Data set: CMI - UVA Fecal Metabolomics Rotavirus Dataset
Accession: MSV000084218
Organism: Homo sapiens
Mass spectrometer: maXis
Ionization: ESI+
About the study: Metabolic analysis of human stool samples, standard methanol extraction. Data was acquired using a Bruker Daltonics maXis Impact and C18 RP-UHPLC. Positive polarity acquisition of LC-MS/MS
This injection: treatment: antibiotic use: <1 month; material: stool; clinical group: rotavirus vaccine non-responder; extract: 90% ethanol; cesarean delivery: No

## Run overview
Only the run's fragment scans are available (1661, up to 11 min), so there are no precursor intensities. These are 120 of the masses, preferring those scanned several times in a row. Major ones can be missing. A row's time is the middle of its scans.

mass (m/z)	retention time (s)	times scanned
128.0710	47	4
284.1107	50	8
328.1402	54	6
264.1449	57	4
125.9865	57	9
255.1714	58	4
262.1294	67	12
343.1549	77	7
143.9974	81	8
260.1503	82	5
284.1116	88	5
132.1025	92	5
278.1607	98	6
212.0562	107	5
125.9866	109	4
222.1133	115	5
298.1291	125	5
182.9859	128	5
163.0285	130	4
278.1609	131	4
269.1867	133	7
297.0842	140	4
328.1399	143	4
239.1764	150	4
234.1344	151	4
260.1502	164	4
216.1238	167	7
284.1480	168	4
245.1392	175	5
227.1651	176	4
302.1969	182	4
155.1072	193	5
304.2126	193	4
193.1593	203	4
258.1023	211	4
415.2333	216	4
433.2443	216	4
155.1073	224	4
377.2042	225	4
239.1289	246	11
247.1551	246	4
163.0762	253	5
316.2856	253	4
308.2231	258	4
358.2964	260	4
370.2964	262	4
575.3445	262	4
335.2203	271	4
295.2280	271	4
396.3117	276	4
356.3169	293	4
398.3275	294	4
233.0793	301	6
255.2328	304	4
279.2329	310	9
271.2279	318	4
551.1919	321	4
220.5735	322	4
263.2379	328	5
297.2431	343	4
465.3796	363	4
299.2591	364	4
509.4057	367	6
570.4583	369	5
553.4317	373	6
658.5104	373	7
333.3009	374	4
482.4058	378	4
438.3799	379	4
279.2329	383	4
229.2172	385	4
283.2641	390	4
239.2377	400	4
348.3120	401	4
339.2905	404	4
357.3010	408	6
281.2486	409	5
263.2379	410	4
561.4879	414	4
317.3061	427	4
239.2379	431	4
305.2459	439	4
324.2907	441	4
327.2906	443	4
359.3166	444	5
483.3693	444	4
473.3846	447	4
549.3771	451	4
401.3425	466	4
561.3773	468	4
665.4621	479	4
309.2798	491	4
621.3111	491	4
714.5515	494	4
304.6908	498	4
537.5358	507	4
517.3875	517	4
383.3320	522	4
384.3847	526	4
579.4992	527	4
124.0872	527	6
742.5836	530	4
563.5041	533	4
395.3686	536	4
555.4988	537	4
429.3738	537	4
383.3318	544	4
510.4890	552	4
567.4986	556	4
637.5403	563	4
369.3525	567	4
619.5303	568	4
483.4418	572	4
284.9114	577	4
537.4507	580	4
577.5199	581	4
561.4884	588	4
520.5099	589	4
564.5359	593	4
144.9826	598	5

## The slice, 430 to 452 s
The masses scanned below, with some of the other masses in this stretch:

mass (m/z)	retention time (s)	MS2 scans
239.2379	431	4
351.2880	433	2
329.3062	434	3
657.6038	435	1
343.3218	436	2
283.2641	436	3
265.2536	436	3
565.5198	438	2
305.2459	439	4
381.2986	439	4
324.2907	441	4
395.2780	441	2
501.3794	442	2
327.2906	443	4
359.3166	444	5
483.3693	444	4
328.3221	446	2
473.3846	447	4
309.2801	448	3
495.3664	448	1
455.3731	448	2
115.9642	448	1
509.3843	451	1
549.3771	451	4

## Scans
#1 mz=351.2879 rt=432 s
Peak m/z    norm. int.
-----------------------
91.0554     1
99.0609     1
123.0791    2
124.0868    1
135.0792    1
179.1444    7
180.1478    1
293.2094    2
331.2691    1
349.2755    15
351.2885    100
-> The ion is C20H40NaO3+. Another ion of the same compound would help confirm this.

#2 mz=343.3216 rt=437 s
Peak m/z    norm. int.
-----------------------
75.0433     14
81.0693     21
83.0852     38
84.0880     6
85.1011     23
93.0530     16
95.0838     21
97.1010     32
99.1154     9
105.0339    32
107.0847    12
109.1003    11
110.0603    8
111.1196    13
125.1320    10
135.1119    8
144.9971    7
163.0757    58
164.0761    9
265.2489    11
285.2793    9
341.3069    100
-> The ion is C21H43O3+.

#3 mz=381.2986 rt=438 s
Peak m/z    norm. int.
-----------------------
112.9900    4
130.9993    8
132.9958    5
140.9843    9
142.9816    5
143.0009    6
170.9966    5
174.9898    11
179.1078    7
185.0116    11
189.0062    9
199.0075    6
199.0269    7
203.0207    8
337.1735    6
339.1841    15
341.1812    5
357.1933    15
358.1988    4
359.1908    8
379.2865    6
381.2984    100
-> Ion formula probably C21H42NaO4+. Another ion of the same compound would help confirm this.

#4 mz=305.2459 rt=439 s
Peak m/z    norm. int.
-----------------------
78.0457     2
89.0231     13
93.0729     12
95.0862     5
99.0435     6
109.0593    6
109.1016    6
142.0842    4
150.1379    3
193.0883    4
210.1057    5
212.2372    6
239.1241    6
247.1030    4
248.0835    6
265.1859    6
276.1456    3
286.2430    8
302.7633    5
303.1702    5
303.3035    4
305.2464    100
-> The ion is C18H34NaO2+. Another ion of the same compound would help confirm this.

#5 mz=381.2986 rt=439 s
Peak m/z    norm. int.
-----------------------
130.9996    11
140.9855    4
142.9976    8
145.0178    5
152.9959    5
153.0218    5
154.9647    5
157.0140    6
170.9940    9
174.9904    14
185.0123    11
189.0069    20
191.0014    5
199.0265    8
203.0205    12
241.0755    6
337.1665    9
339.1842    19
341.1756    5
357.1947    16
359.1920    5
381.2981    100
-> The ion is C21H42NaO4+. Another ion of the same compound would help confirm this. Much of the strong signal is not assigned to this ion.

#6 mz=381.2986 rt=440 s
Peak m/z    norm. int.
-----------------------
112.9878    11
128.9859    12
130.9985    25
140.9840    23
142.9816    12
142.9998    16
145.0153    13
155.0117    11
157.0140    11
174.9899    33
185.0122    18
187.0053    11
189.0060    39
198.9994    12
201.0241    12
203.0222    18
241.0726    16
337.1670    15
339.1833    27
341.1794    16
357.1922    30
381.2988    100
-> The ion is C21H42NaO4+. Another ion of the same compound would help confirm this. Much of the strong signal is not assigned to this ion.

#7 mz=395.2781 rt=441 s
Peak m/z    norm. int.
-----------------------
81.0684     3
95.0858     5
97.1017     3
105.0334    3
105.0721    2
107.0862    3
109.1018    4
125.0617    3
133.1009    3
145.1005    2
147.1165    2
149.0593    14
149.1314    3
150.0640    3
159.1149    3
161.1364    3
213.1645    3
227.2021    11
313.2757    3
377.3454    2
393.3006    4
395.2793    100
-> Fragments with one fitting formula: 147.1165 C11H15+, 133.1009 C10H13+, 109.1018 C8H13+, 107.0862 C8H11+, 97.1017 C7H13+, 95.0858 C7H11+.

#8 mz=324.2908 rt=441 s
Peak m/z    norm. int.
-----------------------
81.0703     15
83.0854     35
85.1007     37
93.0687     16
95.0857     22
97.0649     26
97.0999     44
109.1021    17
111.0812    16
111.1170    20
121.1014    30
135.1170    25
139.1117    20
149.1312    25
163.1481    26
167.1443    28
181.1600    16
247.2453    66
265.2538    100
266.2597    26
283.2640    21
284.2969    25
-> Ion formula probably C20H38NO2+. Estimated probability 0.89.
Peak formulas, by exact mass: 81.0703 = C6H9+; 83.0854 = C6H11+; 85.1007 = C6H13+; 95.0857 = C7H11+; 97.0649 = C6H9O+; 109.1021 = C8H13+; 111.0812 = C7H11O+; 111.1170 = C8H15+; 121.1014 = C9H13+; 135.1170 = C10H15+; 139.1117 = C9H15O+; 163.1481 = C12H19+; 265.2538 = C18H33O+ (C2H5NO lost); 283.2640 = C18H35O2+ (C2H3N lost)

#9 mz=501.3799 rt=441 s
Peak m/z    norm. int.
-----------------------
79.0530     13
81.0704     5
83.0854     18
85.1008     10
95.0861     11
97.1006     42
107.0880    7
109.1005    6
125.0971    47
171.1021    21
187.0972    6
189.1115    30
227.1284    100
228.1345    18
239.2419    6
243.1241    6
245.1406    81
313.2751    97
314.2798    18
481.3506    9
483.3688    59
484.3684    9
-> Ion formula probably C28H53O7+.
Peak formulas, by exact mass: 81.0704 = C6H9+; 83.0854 = C6H11+; 85.1008 = C6H13+; 95.0861 = C7H11+; 97.1006 = C7H13+; 109.1005 = C8H13+; 125.0971 = C8H13O+; 171.1021 = C9H15O3+; 187.0972 = C9H15O4+; 189.1115 = C9H17O4+; 227.1284 = C12H19O4+; 243.1241 = C12H19O5+; 313.2751 = C19H37O3+; 483.3688 = C28H51O6+ (H2O lost)

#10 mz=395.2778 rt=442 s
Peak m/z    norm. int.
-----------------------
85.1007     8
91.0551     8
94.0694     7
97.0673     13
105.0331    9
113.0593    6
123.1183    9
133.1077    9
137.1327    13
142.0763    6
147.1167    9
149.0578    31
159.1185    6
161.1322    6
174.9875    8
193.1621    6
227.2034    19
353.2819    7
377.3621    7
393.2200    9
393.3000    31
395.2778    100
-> Ion formula probably C21H40NaO5+. Another ion of the same compound would help confirm this.

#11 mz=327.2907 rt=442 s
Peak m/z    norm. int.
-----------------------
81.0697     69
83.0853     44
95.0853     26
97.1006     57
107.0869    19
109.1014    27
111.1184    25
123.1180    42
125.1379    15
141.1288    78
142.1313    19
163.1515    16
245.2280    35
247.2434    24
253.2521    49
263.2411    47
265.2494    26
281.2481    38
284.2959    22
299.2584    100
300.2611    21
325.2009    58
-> Ion formula probably C20H39O3+.

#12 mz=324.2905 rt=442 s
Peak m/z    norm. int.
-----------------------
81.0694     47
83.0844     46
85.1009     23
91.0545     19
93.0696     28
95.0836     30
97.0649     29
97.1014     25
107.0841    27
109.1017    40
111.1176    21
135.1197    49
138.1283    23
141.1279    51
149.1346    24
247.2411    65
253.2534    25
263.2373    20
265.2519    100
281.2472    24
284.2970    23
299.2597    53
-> The ion is C20H38NO2+. A better scan would help confirm this. Estimated probability 0.97.
Peak formulas, by exact mass: 81.0694 = C6H9+; 85.1009 = C6H13+; 91.0545 = C7H7+; 93.0696 = C7H9+; 97.0649 = C6H9O+; 97.1014 = C7H13+; 109.1017 = C8H13+; 111.1176 = C8H15+; 138.1283 = C9H16N+; 141.1279 = C9H17O+; 253.2534 = C17H33O+ (C3H5NO lost); 263.2373 = C18H31O+ (C2H7NO lost); 265.2519 = C18H33O+ (C2H5NO lost); 281.2472 = C18H33O2+ (C2H5N lost)

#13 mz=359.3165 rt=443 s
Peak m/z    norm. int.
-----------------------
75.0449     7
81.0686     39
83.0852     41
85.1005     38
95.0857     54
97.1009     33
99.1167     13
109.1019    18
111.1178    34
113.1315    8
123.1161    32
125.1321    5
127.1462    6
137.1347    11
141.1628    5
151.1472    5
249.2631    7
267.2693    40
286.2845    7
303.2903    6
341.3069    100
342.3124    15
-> Likely the lipid MG 18:0 (C21H42O4, [M+H]+). Estimated probability 0.78.
Peak formulas, by exact mass: 75.0449 = C3H7O2+; 83.0852 = C6H11+; 85.1005 = C6H13+; 95.0857 = C7H11+; 97.1009 = C7H13+; 99.1167 = C7H15+; 109.1019 = C8H13+; 111.1178 = C8H15+; 123.1161 = C9H15+; 125.1321 = C9H17+; 267.2693 = C18H35O+ (C3H8O3 lost); 303.2903 = C18H39O3+ (C3H4O lost); 341.3069 = C21H41O3+ (H2O lost)

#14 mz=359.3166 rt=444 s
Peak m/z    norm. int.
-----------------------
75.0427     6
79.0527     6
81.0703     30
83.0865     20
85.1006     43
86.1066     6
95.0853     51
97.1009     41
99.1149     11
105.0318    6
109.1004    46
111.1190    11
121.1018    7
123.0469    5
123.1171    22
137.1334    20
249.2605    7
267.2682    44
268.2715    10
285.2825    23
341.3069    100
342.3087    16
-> Likely the lipid MG 18:0 (C21H42O4, [M+H]+). Estimated probability 0.76.
Peak formulas, by exact mass: 81.0703 = C6H9+; 83.0865 = C6H11+; 85.1006 = C6H13+; 95.0853 = C7H11+; 97.1009 = C7H13+; 109.1004 = C8H13+; 121.1018 = C9H13+; 123.1171 = C9H15+; 137.1334 = C10H17+; 267.2682 = C18H35O+ (C3H8O3 lost); 341.3069 = C21H41O3+ (H2O lost)

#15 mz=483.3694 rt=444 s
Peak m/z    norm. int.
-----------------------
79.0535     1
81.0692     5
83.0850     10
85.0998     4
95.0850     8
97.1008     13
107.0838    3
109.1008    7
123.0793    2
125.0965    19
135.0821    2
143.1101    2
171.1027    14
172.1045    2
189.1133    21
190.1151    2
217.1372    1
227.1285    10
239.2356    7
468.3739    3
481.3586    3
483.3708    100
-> Ion formula probably C28H51O6+. Another ion of the same compound would help confirm this. Estimated probability 0.74.
Peak formulas, by exact mass: 79.0535 = C6H7+; 81.0692 = C6H9+; 83.0850 = C6H11+; 95.0850 = C7H11+; 97.1008 = C7H13+; 109.1008 = C8H13+; 125.0965 = C8H13O+; 171.1027 = C9H15O3+; 189.1133 = C9H17O4+; 227.1285 = C12H19O4+; 483.3708 = precursor

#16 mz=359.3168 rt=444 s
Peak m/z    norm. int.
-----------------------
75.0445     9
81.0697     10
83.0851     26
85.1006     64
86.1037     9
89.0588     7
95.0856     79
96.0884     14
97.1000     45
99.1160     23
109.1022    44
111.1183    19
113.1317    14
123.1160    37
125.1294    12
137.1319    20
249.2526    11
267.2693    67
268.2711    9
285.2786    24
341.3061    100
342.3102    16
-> Likely the lipid MG 18:0 (C21H42O4, [M+H]+). Estimated probability 0.75.
Peak formulas, by exact mass: 75.0445 = C3H7O2+; 81.0697 = C6H9+; 83.0851 = C6H11+; 85.1006 = C6H13+; 95.0856 = C7H11+; 99.1160 = C7H15+; 109.1022 = C8H13+; 113.1317 = C8H17+; 123.1160 = C9H15+; 137.1319 = C10H17+; 267.2693 = C18H35O+ (C3H8O3 lost); 285.2786 = C18H37O2+ (C3H6O2 lost); 341.3061 = C21H41O3+ (H2O lost)

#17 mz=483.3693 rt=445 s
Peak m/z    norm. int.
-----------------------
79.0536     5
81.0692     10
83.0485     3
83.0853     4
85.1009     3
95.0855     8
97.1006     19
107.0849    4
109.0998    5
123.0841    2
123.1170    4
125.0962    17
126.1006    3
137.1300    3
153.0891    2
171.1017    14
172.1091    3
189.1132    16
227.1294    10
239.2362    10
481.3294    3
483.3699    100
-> Ion formula probably C28H51O6+. Another ion of the same compound would help confirm this. Estimated probability 0.71.
Peak formulas, by exact mass: 79.0536 = C6H7+; 81.0692 = C6H9+; 83.0485 = C5H7O+; 83.0853 = C6H11+; 85.1009 = C6H13+; 95.0855 = C7H11+; 97.1006 = C7H13+; 107.0849 = C8H11+; 123.1170 = C9H15+; 125.0962 = C8H13O+; 171.1017 = C9H15O3+; 189.1132 = C9H17O4+; 239.2362 = C16H31O+; 483.3699 = precursor

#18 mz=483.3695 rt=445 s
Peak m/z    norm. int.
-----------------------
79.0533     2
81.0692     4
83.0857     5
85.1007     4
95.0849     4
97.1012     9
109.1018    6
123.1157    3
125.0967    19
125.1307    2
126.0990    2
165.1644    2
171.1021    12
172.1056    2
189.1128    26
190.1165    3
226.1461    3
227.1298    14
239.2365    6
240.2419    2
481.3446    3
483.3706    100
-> Ion formula probably C28H51O6+. Another ion of the same compound would help confirm this. Estimated probability 0.70.
Peak formulas, by exact mass: 81.0692 = C6H9+; 83.0857 = C6H11+; 85.1007 = C6H13+; 95.0849 = C7H11+; 97.1012 = C7H13+; 109.1018 = C8H13+; 125.0967 = C8H13O+; 165.1644 = C12H21+; 171.1021 = C9H15O3+; 189.1128 = C9H17O4+; 239.2365 = C16H31O+; 483.3706 = precursor

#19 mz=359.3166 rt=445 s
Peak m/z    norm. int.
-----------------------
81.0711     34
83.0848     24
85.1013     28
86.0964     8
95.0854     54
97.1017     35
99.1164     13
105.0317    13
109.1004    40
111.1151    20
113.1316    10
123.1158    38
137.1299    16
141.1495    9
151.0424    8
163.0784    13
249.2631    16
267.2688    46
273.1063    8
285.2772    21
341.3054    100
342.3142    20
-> The ion is C21H43O4+. A better scan would help confirm this. Estimated probability 0.98.
Peak formulas, by exact mass: 83.0848 = C6H11+; 85.1013 = C6H13+; 95.0854 = C7H11+; 97.1017 = C7H13+; 99.1164 = C7H15+; 109.1004 = C8H13+; 267.2688 = C18H35O+ (C3H8O3 lost); 341.3054 = C21H41O3+ (H2O lost)

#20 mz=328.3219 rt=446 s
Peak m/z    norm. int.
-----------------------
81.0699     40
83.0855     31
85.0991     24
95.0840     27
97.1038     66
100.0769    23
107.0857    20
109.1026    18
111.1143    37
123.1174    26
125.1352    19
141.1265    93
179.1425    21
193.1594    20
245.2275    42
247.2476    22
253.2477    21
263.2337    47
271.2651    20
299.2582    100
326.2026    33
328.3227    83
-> Ion formula probably C20H42NO2+. Much of the strong signal is not assigned to this ion.

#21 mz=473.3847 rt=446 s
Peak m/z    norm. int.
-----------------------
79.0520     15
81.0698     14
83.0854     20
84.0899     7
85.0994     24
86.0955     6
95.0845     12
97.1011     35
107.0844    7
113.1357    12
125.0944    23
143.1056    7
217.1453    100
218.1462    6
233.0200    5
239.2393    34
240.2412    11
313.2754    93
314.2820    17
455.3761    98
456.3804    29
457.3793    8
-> Fragments with one fitting formula: 97.1011 C7H13+, 83.0854 C6H11+, 81.0698 C6H9+. Ranked ion formulas (unconfirmed): C28H49N4O2+ 0.13.

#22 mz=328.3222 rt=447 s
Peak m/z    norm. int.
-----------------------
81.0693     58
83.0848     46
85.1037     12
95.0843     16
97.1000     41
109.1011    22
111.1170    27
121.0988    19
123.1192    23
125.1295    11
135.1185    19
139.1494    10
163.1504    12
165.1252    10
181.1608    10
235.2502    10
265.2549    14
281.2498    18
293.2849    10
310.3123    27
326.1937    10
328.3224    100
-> The ion is C20H42NO2+.

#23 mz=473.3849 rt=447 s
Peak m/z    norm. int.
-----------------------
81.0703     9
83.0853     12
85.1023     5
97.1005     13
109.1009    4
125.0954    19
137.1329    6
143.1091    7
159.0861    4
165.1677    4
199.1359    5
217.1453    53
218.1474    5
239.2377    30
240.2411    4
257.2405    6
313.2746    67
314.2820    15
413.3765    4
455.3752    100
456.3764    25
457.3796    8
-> Fragments with one fitting formula: 137.1329 C10H17+, 83.0853 C6H11+, 81.0703 C6H9+.

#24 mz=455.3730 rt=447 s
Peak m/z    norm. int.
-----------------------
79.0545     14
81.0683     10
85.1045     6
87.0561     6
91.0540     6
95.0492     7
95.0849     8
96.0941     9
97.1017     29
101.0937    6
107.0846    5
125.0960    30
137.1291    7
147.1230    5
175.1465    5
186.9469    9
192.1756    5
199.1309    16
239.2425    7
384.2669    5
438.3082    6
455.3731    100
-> Fragments with one fitting formula: 97.1017 C7H13+, 95.0492 C6H7O+, 91.0540 C7H7+, 87.0561 C3H7N2O+, 79.0545 C6H7+. Possible markers: 91.0540 (benzyl or tropylium).

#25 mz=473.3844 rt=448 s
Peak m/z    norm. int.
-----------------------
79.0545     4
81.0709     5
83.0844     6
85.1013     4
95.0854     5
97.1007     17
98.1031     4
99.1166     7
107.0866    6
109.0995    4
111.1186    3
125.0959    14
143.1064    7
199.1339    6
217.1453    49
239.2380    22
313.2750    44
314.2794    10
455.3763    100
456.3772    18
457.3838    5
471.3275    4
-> Fragments with one fitting formula: 99.1166 C7H15+, 97.1007 C7H13+, 95.0854 C7H11+.

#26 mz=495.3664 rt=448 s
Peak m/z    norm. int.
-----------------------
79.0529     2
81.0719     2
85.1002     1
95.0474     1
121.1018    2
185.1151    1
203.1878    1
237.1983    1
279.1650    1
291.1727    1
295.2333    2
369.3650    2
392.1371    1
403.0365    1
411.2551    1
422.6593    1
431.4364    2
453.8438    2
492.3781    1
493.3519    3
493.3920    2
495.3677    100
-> The ion is C27H52NaO6+. Another ion of the same compound would help confirm this.

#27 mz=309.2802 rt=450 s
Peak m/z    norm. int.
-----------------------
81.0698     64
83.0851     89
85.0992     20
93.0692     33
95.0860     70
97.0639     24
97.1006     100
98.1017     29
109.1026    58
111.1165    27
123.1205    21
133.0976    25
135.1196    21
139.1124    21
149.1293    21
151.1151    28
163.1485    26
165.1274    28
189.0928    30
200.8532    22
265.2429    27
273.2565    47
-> The ion is C20H37O2+.

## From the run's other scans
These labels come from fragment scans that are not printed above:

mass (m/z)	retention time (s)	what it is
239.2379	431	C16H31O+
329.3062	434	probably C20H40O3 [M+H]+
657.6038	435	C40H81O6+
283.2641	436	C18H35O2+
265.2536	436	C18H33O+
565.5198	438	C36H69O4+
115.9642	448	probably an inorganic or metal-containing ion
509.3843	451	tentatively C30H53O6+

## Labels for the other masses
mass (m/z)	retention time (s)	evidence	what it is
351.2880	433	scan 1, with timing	probably [M+Na]+ of the molecule that gives 329.3062 (C20H40O3)
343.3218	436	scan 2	probably C21H43O3+
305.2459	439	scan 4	probably C18H34NaO2+
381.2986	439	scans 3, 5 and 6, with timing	probably [M+Na]+ of the molecule that gives 359.3166 (likely MG 18:0)
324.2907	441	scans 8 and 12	tentatively C20H38NO2+
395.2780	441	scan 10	tentatively C21H40NaO5+
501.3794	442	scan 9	tentatively C28H53O7+
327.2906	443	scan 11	tentatively C20H39O3+
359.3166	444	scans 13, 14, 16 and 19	likely MG 18:0, C21H42O4 [M+H]+
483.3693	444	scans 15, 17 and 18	tentatively C28H51O6+
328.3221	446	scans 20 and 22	tentatively C20H42NO2+ (the spectrum may be mixed)
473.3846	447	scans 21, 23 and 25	unknown
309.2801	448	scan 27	probably C20H37O2+
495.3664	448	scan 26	probably C27H52NaO6+
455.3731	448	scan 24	unknown
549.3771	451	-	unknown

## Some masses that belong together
- At 434 s, 2 masses probably come from one molecule, C20H40O3: 329.3062 [M+H]+ and 351.2880 [M+Na]+.
- At 444 s, 2 masses probably come from one molecule, likely MG 18:0 (C21H42O4): 359.3166 [M+H]+ and 381.2986 [M+Na]+.